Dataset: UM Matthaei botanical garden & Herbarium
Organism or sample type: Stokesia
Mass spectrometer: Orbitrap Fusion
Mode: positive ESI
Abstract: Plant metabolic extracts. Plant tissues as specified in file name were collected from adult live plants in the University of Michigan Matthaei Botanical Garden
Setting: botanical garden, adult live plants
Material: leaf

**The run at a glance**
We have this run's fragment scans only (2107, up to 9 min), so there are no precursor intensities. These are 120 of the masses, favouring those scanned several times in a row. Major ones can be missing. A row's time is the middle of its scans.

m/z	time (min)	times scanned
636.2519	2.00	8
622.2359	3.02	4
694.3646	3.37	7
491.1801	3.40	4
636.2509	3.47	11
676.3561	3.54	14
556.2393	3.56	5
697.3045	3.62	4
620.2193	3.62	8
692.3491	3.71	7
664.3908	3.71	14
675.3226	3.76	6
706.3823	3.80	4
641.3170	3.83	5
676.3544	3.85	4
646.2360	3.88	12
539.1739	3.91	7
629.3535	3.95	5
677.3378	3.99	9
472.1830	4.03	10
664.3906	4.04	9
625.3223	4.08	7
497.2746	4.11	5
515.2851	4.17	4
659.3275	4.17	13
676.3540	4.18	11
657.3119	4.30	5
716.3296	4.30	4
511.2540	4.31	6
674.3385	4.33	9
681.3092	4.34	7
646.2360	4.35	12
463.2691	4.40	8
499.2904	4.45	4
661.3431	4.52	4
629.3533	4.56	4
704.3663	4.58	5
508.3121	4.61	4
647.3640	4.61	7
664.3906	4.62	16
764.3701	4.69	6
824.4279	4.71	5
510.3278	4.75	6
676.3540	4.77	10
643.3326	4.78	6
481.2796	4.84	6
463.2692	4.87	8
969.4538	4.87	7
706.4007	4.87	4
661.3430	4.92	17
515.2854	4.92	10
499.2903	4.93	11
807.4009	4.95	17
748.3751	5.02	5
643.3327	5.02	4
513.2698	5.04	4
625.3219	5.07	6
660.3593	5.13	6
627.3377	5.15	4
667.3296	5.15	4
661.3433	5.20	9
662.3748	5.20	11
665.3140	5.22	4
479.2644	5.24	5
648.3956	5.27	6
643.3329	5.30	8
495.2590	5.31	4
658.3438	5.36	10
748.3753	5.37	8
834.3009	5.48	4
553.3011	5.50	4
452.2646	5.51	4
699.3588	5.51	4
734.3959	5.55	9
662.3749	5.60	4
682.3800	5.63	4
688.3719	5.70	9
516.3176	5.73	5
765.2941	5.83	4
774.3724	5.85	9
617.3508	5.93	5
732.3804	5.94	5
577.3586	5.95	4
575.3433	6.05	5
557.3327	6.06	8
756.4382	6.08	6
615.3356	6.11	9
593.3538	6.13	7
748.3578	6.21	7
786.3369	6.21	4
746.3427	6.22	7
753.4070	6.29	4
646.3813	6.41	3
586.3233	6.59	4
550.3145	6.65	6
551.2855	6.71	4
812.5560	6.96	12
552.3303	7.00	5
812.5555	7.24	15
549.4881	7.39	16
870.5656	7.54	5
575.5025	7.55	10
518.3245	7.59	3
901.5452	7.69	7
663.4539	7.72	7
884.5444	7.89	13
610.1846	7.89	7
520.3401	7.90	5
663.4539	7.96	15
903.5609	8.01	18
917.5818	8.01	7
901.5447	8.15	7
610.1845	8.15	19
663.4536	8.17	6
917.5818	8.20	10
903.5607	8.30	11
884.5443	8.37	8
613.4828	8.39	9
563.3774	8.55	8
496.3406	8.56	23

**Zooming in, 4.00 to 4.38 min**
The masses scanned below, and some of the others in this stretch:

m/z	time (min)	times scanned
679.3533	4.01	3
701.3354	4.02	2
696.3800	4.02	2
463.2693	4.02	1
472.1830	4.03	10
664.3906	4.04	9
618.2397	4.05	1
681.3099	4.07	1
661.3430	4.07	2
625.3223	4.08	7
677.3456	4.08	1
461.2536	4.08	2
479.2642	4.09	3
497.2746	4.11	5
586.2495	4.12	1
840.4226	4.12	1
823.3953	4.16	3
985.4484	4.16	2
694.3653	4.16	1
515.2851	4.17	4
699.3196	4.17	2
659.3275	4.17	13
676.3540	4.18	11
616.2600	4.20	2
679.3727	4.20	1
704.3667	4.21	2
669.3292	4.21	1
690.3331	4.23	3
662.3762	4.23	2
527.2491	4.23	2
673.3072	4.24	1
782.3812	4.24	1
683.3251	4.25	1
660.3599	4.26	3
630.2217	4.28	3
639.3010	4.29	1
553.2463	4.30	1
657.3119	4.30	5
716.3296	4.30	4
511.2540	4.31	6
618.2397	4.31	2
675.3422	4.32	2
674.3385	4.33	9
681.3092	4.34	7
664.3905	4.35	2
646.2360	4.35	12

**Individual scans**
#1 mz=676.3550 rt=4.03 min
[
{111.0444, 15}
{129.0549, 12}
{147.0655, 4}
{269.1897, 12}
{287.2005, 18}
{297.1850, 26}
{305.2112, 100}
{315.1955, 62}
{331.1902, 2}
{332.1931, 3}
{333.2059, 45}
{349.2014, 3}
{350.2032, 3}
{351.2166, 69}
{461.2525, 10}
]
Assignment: Likely formula C32H50O14 ([M+NH4]+, ion C32H54NO14+). Estimated probability 0.95.
Fragment ions: 111.0444 = C6H7O2+; 129.0549 = C6H9O3+; 269.1897 = C19H25O+; 287.2005 = C19H27O2+; 297.1850 = C20H25O2+; 305.2112 = C19H29O3+; 315.1955 = C20H27O3+; 333.2059 = C20H29O4+; 351.2166 = C20H31O5+

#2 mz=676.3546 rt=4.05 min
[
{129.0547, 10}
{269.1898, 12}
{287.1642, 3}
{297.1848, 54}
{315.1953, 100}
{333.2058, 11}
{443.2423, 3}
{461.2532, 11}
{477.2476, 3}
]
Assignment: Likely formula C32H50O14 ([M+NH4]+, ion C32H54NO14+). Estimated probability 0.97.
Fragment ions: 129.0547 = C6H9O3+; 269.1898 = C19H25O+; 297.1848 = C20H25O2+; 315.1953 = C20H27O3+; 333.2058 = C20H29O4+

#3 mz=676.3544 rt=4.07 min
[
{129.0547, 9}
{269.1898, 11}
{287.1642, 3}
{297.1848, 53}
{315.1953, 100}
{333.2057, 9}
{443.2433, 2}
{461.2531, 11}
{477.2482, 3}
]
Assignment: Likely formula C32H50O14 ([M+NH4]+, ion C32H54NO14+). Estimated probability 0.97.
Fragment ions: 129.0547 = C6H9O3+; 269.1898 = C19H25O+; 297.1848 = C20H25O2+; 315.1953 = C20H27O3+; 333.2057 = C20H29O4+

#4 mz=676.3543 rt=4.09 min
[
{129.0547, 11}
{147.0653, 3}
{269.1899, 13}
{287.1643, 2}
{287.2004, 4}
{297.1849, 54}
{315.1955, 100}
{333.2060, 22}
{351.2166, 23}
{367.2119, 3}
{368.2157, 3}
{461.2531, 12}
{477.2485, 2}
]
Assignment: Likely formula C32H50O14 ([M+NH4]+, ion C32H54NO14+). Estimated probability 0.97.
Fragment ions: 129.0547 = C6H9O3+; 269.1899 = C19H25O+; 297.1849 = C20H25O2+; 315.1955 = C20H27O3+; 333.2060 = C20H29O4+; 351.2166 = C20H31O5+

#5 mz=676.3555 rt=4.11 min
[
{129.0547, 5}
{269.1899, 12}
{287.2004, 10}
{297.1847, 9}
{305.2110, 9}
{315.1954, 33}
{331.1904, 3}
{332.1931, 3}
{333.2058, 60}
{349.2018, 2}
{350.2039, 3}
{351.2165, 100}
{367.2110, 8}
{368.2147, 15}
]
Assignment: Likely formula C32H50O14 ([M+NH4]+, ion C32H54NO14+). Estimated probability 0.96.
Fragment ions: 129.0547 = C6H9O3+; 269.1899 = C19H25O+; 287.2004 = C19H27O2+; 297.1847 = C20H25O2+; 305.2110 = C19H29O3+; 315.1954 = C20H27O3+; 333.2058 = C20H29O4+; 351.2165 = C20H31O5+; 367.2110 = C20H31O6+; 368.2147 = C27H28O+•

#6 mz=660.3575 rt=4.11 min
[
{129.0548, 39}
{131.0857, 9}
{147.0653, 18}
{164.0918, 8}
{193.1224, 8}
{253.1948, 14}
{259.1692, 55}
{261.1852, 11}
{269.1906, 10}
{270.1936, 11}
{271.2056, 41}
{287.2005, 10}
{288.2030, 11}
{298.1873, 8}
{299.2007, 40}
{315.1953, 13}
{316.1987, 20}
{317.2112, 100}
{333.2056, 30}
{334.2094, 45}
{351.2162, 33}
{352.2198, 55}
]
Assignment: Tentative composition C32H54NO13+. Estimated probability 0.57.
Fragment ions: 129.0548 = C6H9O3+; 131.0857 = C10H11+; 147.0653 = C6H11O4+; 164.0918 = C6H14NO4+; 193.1224 = C12H17O2+; 253.1948 = C19H25+; 259.1692 = C17H23O2+; 261.1852 = C17H25O2+; 269.1906 = C19H25O+; 271.2056 = C19H27O+; 287.2005 = C19H27O2+; 298.1873 = C12H28NO7+; 299.2007 = C20H27O2+; 315.1953 = C20H27O3+; 317.2112 = C20H29O3+; 333.2056 = C20H29O4+; 351.2162 = C20H31O5+; 352.2198 = C27H28+•

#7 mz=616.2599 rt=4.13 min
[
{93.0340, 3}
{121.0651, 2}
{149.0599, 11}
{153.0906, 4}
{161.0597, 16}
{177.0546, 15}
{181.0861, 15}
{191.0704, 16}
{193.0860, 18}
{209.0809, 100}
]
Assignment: Tentatively COc1cc(C=CCO)cc(OC)c1OC(CO)C(O)c1cc(OC)c(OC2OC(CO)C(O)C(O)C2O)c(OC)c1 or a related isomer (C28H38O14, [M+NH4]+). Estimated probability 0.52.
Structure candidates for C28H38O14 [M+NH4]+, most likely first: COc1cc(C=CCO)cc(OC)c1OC(CO)C(O)c1cc(OC)c(OC2OC(CO)C(O)C(O)C2O)c(OC)c1 0.11; COc1cc(C(O)C(COC2OC(CO)C(O)C(O)C2O)Oc2c(OC)cc(C=CCO)cc2OC)cc(OC)c1O 0.09; COc1cc(C(O)C(CO)Oc2c(OC)cc(C=CCOC3OC(CO)C(O)C(O)C3O)cc2OC)cc(OC)c1O 0.04; COc1cc(C(O)C(COC2C(O)OC(CO)C(O)C2O)Oc2c(OC)cc(C=CCO)cc2OC)cc(OC)c1O 0.03; other 0.73
Fragment ions: 149.0599 = C9H9O2+; 153.0906 = C9H13O2+; 161.0597 = C10H9O2+; 177.0546 = C10H9O3+; 181.0861 = C10H13O3+; 191.0704 = C11H11O3+; 193.0860 = C11H13O3+; 209.0809 = C11H13O4+

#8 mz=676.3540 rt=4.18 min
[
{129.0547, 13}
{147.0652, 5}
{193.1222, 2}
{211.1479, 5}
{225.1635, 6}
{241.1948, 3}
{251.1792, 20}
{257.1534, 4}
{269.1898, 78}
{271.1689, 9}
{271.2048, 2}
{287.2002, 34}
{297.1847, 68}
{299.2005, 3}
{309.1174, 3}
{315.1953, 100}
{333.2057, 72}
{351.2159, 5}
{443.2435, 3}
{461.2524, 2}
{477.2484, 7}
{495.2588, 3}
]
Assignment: Likely formula C32H50O14 ([M+NH4]+, ion C32H54NO14+). Estimated probability 0.96.
Fragment ions: 129.0547 = C6H9O3+; 147.0652 = C6H11O4+; 211.1479 = C16H19+; 225.1635 = C17H21+; 251.1792 = C19H23+; 269.1898 = C19H25O+; 271.1689 = C18H23O2+; 287.2002 = C19H27O2+; 297.1847 = C20H25O2+; 315.1953 = C20H27O3+; 333.2057 = C20H29O4+; 351.2159 = C20H31O5+

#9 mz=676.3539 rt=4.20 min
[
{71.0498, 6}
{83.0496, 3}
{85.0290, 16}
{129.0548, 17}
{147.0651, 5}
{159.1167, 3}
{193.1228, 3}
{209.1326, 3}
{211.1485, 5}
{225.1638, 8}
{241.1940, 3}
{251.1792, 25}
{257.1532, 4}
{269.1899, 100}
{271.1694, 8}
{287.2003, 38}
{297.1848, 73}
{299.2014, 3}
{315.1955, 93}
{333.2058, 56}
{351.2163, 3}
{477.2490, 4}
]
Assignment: Likely formula C32H50O14 ([M+NH4]+, ion C32H54NO14+). Estimated probability 0.95.
Fragment ions: 71.0498 = C4H7O+; 85.0290 = C4H5O2+; 129.0548 = C6H9O3+; 147.0651 = C6H11O4+; 211.1485 = C16H19+; 225.1638 = C17H21+; 251.1792 = C19H23+; 269.1899 = C19H25O+; 271.1694 = C18H23O2+; 287.2003 = C19H27O2+; 297.1848 = C20H25O2+; 315.1955 = C20H27O3+; 333.2058 = C20H29O4+

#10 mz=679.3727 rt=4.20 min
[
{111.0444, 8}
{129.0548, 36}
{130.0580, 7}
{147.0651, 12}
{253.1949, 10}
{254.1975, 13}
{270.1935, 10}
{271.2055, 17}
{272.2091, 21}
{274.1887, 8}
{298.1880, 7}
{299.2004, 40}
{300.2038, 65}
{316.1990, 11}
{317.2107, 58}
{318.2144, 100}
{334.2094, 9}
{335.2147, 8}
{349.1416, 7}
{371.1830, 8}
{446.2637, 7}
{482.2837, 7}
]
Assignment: Tentative composition C32H56NO14+. The selected precursor is its M+1 isotope peak.

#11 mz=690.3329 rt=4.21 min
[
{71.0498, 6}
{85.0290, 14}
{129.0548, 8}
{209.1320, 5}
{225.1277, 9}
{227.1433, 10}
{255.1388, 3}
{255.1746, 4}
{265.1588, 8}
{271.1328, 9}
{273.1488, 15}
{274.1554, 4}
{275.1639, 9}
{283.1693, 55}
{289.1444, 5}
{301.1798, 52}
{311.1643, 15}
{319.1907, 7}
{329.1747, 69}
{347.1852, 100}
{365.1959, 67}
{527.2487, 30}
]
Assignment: Likely formula C32H48O15 ([M+NH4]+, ion C32H52NO15+). Estimated probability 0.97.
Fragment ions: 71.0498 = C4H7O+; 85.0290 = C4H5O2+; 129.0548 = C6H9O3+; 209.1320 = C16H17+; 225.1277 = C16H17O+; 227.1433 = C16H19O+; 255.1746 = C18H23O+; 265.1588 = C19H21O+; 271.1328 = C17H19O3+; 273.1488 = C17H21O3+; 275.1639 = C17H23O3+; 283.1693 = C19H23O2+; 289.1444 = C17H21O4+; 301.1798 = C19H25O3+; 311.1643 = C20H23O3+; 319.1907 = C19H27O4+; 329.1747 = C20H25O4+; 347.1852 = C20H27O5+; 365.1959 = C20H29O6+; 527.2487 = C26H39O11+

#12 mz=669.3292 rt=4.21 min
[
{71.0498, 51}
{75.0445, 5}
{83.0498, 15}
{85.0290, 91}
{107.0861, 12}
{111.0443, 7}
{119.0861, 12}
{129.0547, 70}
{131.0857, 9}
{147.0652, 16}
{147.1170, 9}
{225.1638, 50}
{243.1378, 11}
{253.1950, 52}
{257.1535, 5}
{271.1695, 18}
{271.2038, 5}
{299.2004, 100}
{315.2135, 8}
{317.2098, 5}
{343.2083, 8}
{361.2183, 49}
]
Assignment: By mass alone: 147.1170 C11H15+, 131.0857 C10H11+, 129.0547 C6H9O3+, 119.0861 C9H11+, 111.0443 C6H7O2+, 107.0861 C8H11+, 85.0290 C4H5O2+, 83.0498 C5H7O+, 75.0445 C3H7O2+, 71.0498 C4H7O+.

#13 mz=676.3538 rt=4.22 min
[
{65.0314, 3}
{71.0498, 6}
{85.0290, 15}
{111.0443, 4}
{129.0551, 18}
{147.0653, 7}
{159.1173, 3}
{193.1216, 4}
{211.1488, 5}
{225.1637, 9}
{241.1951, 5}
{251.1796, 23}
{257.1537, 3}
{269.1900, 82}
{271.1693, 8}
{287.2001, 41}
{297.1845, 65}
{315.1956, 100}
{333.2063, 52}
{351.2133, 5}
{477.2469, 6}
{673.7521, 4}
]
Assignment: Likely formula C32H50O14 ([M+NH4]+, ion C32H54NO14+). Estimated probability 0.96.
Fragment ions: 71.0498 = C4H7O+; 85.0290 = C4H5O2+; 111.0443 = C6H7O2+; 129.0551 = C6H9O3+; 147.0653 = C6H11O4+; 193.1216 = C12H17O2+; 211.1488 = C16H19+; 225.1637 = C17H21+; 241.1951 = C18H25+; 251.1796 = C19H23+; 269.1900 = C19H25O+; 271.1693 = C18H23O2+; 287.2001 = C19H27O2+; 297.1845 = C20H25O2+; 315.1956 = C20H27O3+; 333.2063 = C20H29O4+

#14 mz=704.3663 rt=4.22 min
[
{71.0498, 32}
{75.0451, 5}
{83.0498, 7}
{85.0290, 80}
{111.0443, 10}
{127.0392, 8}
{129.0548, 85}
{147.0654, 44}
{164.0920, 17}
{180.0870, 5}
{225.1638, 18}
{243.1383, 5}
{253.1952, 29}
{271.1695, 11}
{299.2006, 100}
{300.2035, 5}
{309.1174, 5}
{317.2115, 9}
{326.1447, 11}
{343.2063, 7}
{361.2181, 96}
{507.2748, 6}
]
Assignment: By mass alone: 129.0548 C6H9O3+, 127.0392 C6H7O3+, 111.0443 C6H7O2+, 85.0290 C4H5O2+, 83.0498 C5H7O+, 71.0498 C4H7O+. Tentative formulas, best first: C37H54NO12+ 0.12.

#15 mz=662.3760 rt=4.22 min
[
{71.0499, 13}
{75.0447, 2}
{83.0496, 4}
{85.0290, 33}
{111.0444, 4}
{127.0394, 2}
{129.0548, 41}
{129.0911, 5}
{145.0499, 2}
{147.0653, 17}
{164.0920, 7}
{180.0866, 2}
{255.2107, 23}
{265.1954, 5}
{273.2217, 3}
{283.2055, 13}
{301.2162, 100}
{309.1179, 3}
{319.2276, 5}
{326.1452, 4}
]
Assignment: Likely formula C32H52O13 ([M+NH4]+, ion C32H56NO13+). Estimated probability 0.96.
Fragment ions: 71.0499 = C4H7O+; 83.0496 = C5H7O+; 85.0290 = C4H5O2+; 129.0548 = C6H9O3+; 129.0911 = C7H13O2+; 147.0653 = C6H11O4+; 164.0920 = C6H14NO4+; 255.2107 = C19H27+; 265.1954 = C20H25+; 283.2055 = C20H27O+; 301.2162 = C20H29O2+; 319.2276 = C20H31O3+

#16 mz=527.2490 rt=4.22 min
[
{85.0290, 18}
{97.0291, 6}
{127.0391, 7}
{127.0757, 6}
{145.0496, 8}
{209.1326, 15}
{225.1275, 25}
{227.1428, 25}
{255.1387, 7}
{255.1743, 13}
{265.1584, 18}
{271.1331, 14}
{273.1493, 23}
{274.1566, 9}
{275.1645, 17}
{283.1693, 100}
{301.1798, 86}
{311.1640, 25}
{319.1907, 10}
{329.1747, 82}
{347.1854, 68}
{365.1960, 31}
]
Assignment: Composition C26H39O11+; not identified further. Estimated probability 0.98.
Fragment ions: 85.0290 = C4H5O2+; 97.0291 = C5H5O2+; 127.0391 = C6H7O3+; 127.0757 = C7H11O2+; 145.0496 = C6H9O4+; 209.1326 = C16H17+; 225.1275 = C16H17O+; 227.1428 = C16H19O+; 255.1387 = C17H19O2+; 255.1743 = C18H23O+; 265.1584 = C19H21O+; 271.1331 = C17H19O3+; 273.1493 = C17H21O3+; 275.1645 = C17H23O3+; 283.1693 = C19H23O2+; 301.1798 = C19H25O3+; 319.1907 = C19H27O4+; 329.1747 = C20H25O4+; 347.1854 = C20H27O5+; 365.1960 = C20H29O6+

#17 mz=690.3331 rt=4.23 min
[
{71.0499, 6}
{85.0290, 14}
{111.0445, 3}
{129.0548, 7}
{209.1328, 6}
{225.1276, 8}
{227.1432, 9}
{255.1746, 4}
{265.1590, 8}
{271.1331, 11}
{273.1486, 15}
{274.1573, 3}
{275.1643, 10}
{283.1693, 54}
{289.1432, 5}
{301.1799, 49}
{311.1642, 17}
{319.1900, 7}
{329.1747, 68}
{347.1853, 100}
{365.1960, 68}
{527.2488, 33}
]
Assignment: Likely formula C32H48O15 ([M+NH4]+, ion C32H52NO15+). Estimated probability 0.97.
Fragment ions: 71.0499 = C4H7O+; 85.0290 = C4H5O2+; 129.0548 = C6H9O3+; 209.1328 = C16H17+; 225.1276 = C16H17O+; 227.1432 = C16H19O+; 265.1590 = C19H21O+; 271.1331 = C17H19O3+; 273.1486 = C17H21O3+; 275.1643 = C17H23O3+; 283.1693 = C19H23O2+; 289.1432 = C17H21O4+; 301.1799 = C19H25O3+; 311.1642 = C20H23O3+; 319.1900 = C19H27O4+; 329.1747 = C20H25O4+; 347.1853 = C20H27O5+; 365.1960 = C20H29O6+; 527.2488 = C26H39O11+

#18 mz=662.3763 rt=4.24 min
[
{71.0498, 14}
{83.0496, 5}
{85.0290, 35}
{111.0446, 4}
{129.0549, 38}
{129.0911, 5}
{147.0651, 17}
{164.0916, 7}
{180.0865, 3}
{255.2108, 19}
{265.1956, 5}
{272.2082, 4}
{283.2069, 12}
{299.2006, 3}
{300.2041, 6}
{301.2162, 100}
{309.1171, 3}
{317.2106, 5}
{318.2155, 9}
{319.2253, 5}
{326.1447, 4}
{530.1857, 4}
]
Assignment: Likely formula C32H52O13 ([M+NH4]+, ion C32H56NO13+). Estimated probability 0.95. Class: Prenol lipids.
Fragment ions: 71.0498 = C4H7O+; 83.0496 = C5H7O+; 85.0290 = C4H5O2+; 129.0549 = C6H9O3+; 129.0911 = C7H13O2+; 147.0651 = C6H11O4+; 164.0916 = C6H14NO4+; 255.2108 = C19H27+; 265.1956 = C20H25+; 283.2069 = C20H27O+; 301.2162 = C20H29O2+; 317.2106 = C20H29O3+

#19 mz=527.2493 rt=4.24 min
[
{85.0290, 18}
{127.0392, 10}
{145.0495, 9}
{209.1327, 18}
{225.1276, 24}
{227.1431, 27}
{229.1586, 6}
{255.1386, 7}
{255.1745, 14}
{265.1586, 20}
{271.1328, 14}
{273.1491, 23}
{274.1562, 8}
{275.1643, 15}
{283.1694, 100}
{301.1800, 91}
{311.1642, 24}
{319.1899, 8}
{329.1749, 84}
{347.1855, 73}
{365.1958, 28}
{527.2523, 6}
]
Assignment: Composition C26H39O11+; not identified further. Estimated probability 0.98.
Fragment ions: 85.0290 = C4H5O2+; 127.0392 = C6H7O3+; 145.0495 = C6H9O4+; 209.1327 = C16H17+; 225.1276 = C16H17O+; 227.1431 = C16H19O+; 229.1586 = C16H21O+; 255.1386 = C17H19O2+; 255.1745 = C18H23O+; 265.1586 = C19H21O+; 271.1328 = C17H19O3+; 273.1491 = C17H21O3+; 275.1643 = C17H23O3+; 283.1694 = C19H23O2+; 301.1800 = C19H25O3+; 319.1899 = C19H27O4+; 329.1749 = C20H25O4+; 347.1855 = C20H27O5+; 365.1958 = C20H29O6+; 527.2523 = C26H39O11+ precursor

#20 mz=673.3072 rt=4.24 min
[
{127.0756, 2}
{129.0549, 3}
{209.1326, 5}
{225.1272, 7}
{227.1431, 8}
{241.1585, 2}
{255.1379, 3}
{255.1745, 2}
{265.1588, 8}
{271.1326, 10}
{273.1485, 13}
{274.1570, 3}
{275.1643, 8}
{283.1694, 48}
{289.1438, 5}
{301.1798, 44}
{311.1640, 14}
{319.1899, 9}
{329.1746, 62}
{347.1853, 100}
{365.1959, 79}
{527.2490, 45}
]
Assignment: Appears at about the same time as scan 11, and the two masses fit one molecule, C32H48O15, as [M+NH4]+ there and [M+H]+ here. The ion is then C32H49O15+.
Fragment ions: 209.1326 = C16H17+; 225.1272 = C16H17O+; 227.1431 = C16H19O+; 265.1588 = C19H21O+; 271.1326 = C17H19O3+; 273.1485 = C17H21O3+; 275.1643 = C17H23O3+; 283.1694 = C19H23O2+; 289.1438 = C17H21O4+; 301.1798 = C19H25O3+; 311.1640 = C20H23O3+; 319.1899 = C19H27O4+; 329.1746 = C20H25O4+; 347.1853 = C20H27O5+; 365.1959 = C20H29O6+; 527.2490 = C26H39O11+

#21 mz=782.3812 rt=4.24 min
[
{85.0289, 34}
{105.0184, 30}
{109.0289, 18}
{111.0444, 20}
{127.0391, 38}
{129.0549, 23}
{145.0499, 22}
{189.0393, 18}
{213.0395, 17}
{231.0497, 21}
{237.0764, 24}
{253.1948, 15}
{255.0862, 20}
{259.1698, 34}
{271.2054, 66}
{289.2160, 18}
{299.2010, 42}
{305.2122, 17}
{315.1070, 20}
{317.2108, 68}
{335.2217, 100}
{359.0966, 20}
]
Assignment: By mass alone: 129.0549 C6H9O3+, 127.0391 C6H7O3+, 111.0444 C6H7O2+, 109.0289 C6H5O2+, 105.0184 C3H5O4+, 85.0289 C4H5O2+.

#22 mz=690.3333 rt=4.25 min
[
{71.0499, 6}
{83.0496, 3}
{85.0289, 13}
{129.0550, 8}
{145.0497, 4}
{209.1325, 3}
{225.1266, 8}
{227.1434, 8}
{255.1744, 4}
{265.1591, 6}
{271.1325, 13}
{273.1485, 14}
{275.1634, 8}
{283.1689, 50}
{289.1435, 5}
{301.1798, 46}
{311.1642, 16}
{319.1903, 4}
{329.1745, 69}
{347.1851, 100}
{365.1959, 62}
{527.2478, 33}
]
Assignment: Likely formula C32H48O15 ([M+NH4]+, ion C32H52NO15+). Estimated probability 0.97.
Fragment ions: 71.0499 = C4H7O+; 85.0289 = C4H5O2+; 129.0550 = C6H9O3+; 145.0497 = C6H9O4+; 225.1266 = C16H17O+; 227.1434 = C16H19O+; 265.1591 = C19H21O+; 271.1325 = C17H19O3+; 273.1485 = C17H21O3+; 275.1634 = C17H23O3+; 283.1689 = C19H23O2+; 289.1435 = C17H21O4+; 301.1798 = C19H25O3+; 311.1642 = C20H23O3+; 319.1903 = C19H27O4+; 329.1745 = C20H25O4+; 347.1851 = C20H27O5+; 365.1959 = C20H29O6+; 527.2478 = C26H39O11+

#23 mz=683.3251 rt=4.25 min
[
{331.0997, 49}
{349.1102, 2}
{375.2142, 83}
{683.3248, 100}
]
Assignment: Likely formula C32H52O14 ([M+Na]+, ion C32H52NaO14+). Estimated probability 1.00.
Fragment ions: 331.0997 = C12H20NaO9+; 375.2142 = C20H32NaO5+; 683.3248 = C32H52NaO14+ precursor

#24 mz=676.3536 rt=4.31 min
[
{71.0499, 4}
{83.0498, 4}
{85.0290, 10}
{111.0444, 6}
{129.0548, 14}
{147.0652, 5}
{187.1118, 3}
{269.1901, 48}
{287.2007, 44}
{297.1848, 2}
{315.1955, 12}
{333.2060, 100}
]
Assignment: Likely formula C32H50O14 ([M+NH4]+, ion C32H54NO14+). Estimated probability 0.97.
Fragment ions: 85.0290 = C4H5O2+; 111.0444 = C6H7O2+; 129.0548 = C6H9O3+; 147.0652 = C6H11O4+; 269.1901 = C19H25O+; 287.2007 = C19H27O2+; 315.1955 = C20H27O3+; 333.2060 = C20H29O4+

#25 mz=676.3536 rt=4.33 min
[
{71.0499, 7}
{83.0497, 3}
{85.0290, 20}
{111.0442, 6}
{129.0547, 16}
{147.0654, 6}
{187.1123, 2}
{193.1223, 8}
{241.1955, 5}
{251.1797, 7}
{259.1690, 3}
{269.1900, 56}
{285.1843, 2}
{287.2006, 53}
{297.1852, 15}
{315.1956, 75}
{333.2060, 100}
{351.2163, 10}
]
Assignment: Likely formula C32H50O14 ([M+NH4]+, ion C32H54NO14+). Estimated probability 0.97.
Fragment ions: 71.0499 = C4H7O+; 85.0290 = C4H5O2+; 111.0442 = C6H7O2+; 129.0547 = C6H9O3+; 147.0654 = C6H11O4+; 193.1223 = C12H17O2+; 241.1955 = C18H25+; 251.1797 = C19H23+; 269.1900 = C19H25O+; 287.2006 = C19H27O2+; 297.1852 = C20H25O2+; 315.1956 = C20H27O3+; 333.2060 = C20H29O4+; 351.2163 = C20H31O5+

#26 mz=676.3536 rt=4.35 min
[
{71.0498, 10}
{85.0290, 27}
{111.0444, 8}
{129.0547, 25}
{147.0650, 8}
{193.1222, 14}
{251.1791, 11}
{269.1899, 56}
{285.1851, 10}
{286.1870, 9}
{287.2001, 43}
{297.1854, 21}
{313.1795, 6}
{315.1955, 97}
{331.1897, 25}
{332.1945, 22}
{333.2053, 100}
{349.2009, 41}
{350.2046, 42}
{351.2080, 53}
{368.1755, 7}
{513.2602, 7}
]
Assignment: Likely formula C32H50O14 ([M+NH4]+, ion C32H54NO14+). Estimated probability 0.91.
Fragment ions: 71.0498 = C4H7O+; 85.0290 = C4H5O2+; 111.0444 = C6H7O2+; 129.0547 = C6H9O3+; 147.0650 = C6H11O4+; 193.1222 = C12H17O2+; 251.1791 = C19H23+; 269.1899 = C19H25O+; 285.1851 = C19H25O2+; 287.2001 = C19H27O2+; 297.1854 = C20H25O2+; 313.1795 = C20H25O3+; 315.1955 = C20H27O3+; 331.1897 = C20H27O4+; 333.2053 = C20H29O4+; 349.2009 = C20H29O5+; 350.2046 = C27H26+•

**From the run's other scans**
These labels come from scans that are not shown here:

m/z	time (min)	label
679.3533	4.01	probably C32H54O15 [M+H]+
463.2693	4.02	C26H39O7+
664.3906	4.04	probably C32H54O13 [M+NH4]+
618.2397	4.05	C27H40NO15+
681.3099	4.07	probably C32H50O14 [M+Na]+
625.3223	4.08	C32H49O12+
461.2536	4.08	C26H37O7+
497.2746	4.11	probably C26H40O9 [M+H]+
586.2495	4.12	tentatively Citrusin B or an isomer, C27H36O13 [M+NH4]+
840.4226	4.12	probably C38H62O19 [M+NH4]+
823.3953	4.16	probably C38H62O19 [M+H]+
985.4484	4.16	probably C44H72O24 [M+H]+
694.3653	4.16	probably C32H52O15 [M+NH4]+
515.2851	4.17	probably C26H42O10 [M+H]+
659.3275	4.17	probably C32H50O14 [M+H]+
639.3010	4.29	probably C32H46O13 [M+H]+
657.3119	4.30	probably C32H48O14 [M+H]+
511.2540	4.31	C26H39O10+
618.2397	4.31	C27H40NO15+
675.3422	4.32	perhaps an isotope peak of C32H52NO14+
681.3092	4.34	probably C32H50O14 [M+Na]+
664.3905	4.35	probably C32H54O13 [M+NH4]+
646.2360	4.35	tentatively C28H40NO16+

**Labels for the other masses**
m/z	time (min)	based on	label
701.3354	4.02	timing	probably [M+Na]+ of the molecule that gives 679.3533 (C32H54O15)
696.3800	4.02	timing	probably [M+NH4]+ of the molecule that gives 679.3533 (C32H54O15)
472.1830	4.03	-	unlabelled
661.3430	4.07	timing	probably [M+H-H2O]+ of the molecule that gives 679.3533 (C32H54O15)
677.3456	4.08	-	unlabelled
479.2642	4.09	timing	probably [M+H-2H2O]+ of the molecule that gives 515.2851 (C26H42O10)
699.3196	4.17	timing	probably [M+Na]+ of the molecule that gives 694.3653 (C32H52O15)
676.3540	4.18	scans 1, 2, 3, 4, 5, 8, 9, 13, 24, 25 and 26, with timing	probably [M+NH4]+ of the molecule that gives 659.3275 (C32H50O14)
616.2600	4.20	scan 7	tentatively COc1cc(C=CCO)cc(OC)c1OC(CO)C(O)c1cc(OC)c(OC2OC(CO)C(O)C(O)C2O)c(OC)c1 or an isomer, C28H38O14 [M+NH4]+
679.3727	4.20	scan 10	perhaps an isotope peak of C32H56NO14+
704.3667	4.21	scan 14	unlabelled
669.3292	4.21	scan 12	unlabelled
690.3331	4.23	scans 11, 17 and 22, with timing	probably [M+NH4]+ of the molecule that gives 673.3072 (C32H48O15)
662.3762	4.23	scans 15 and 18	probably C32H52O13 [M+NH4]+
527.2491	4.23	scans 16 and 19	C26H39O11+
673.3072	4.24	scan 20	probably C32H48O15 [M+H]+
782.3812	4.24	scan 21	unlabelled
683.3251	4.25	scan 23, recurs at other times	probably C32H52O14 [M+Na]+ (perhaps background, or a peak's tail)
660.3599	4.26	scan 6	tentatively C32H54NO13+
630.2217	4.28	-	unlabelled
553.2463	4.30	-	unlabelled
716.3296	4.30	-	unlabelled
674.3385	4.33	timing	probably [M+NH4]+ of the molecule that gives 657.3119 (C32H48O14)

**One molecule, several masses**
- At 4.01 min, 4 masses probably come from one molecule, C32H54O15: 679.3533 [M+H]+, 701.3354 [M+Na]+, 696.3800 [M+NH4]+ and 661.3430 [M+H-H2O]+.
- At 4.16 min, 2 masses probably come from one molecule, C32H52O15: 694.3653 [M+NH4]+ and 699.3196 [M+Na]+.
- At 4.17 min, 2 masses probably come from one molecule, C26H42O10: 515.2851 [M+H]+ and 479.2642 [M+H-2H2O]+.
- At 4.17 min, 2 masses probably come from one molecule, C32H50O14: 659.3275 [M+H]+ and 676.3540 [M+NH4]+.
- At 4.24 min, 2 masses probably come from one molecule, C32H48O15: 673.3072 [M+H]+ and 690.3331 [M+NH4]+.
- At 4.30 min, 2 masses probably come from one molecule, C32H48O14: 657.3119 [M+H]+ and 674.3385 [M+NH4]+.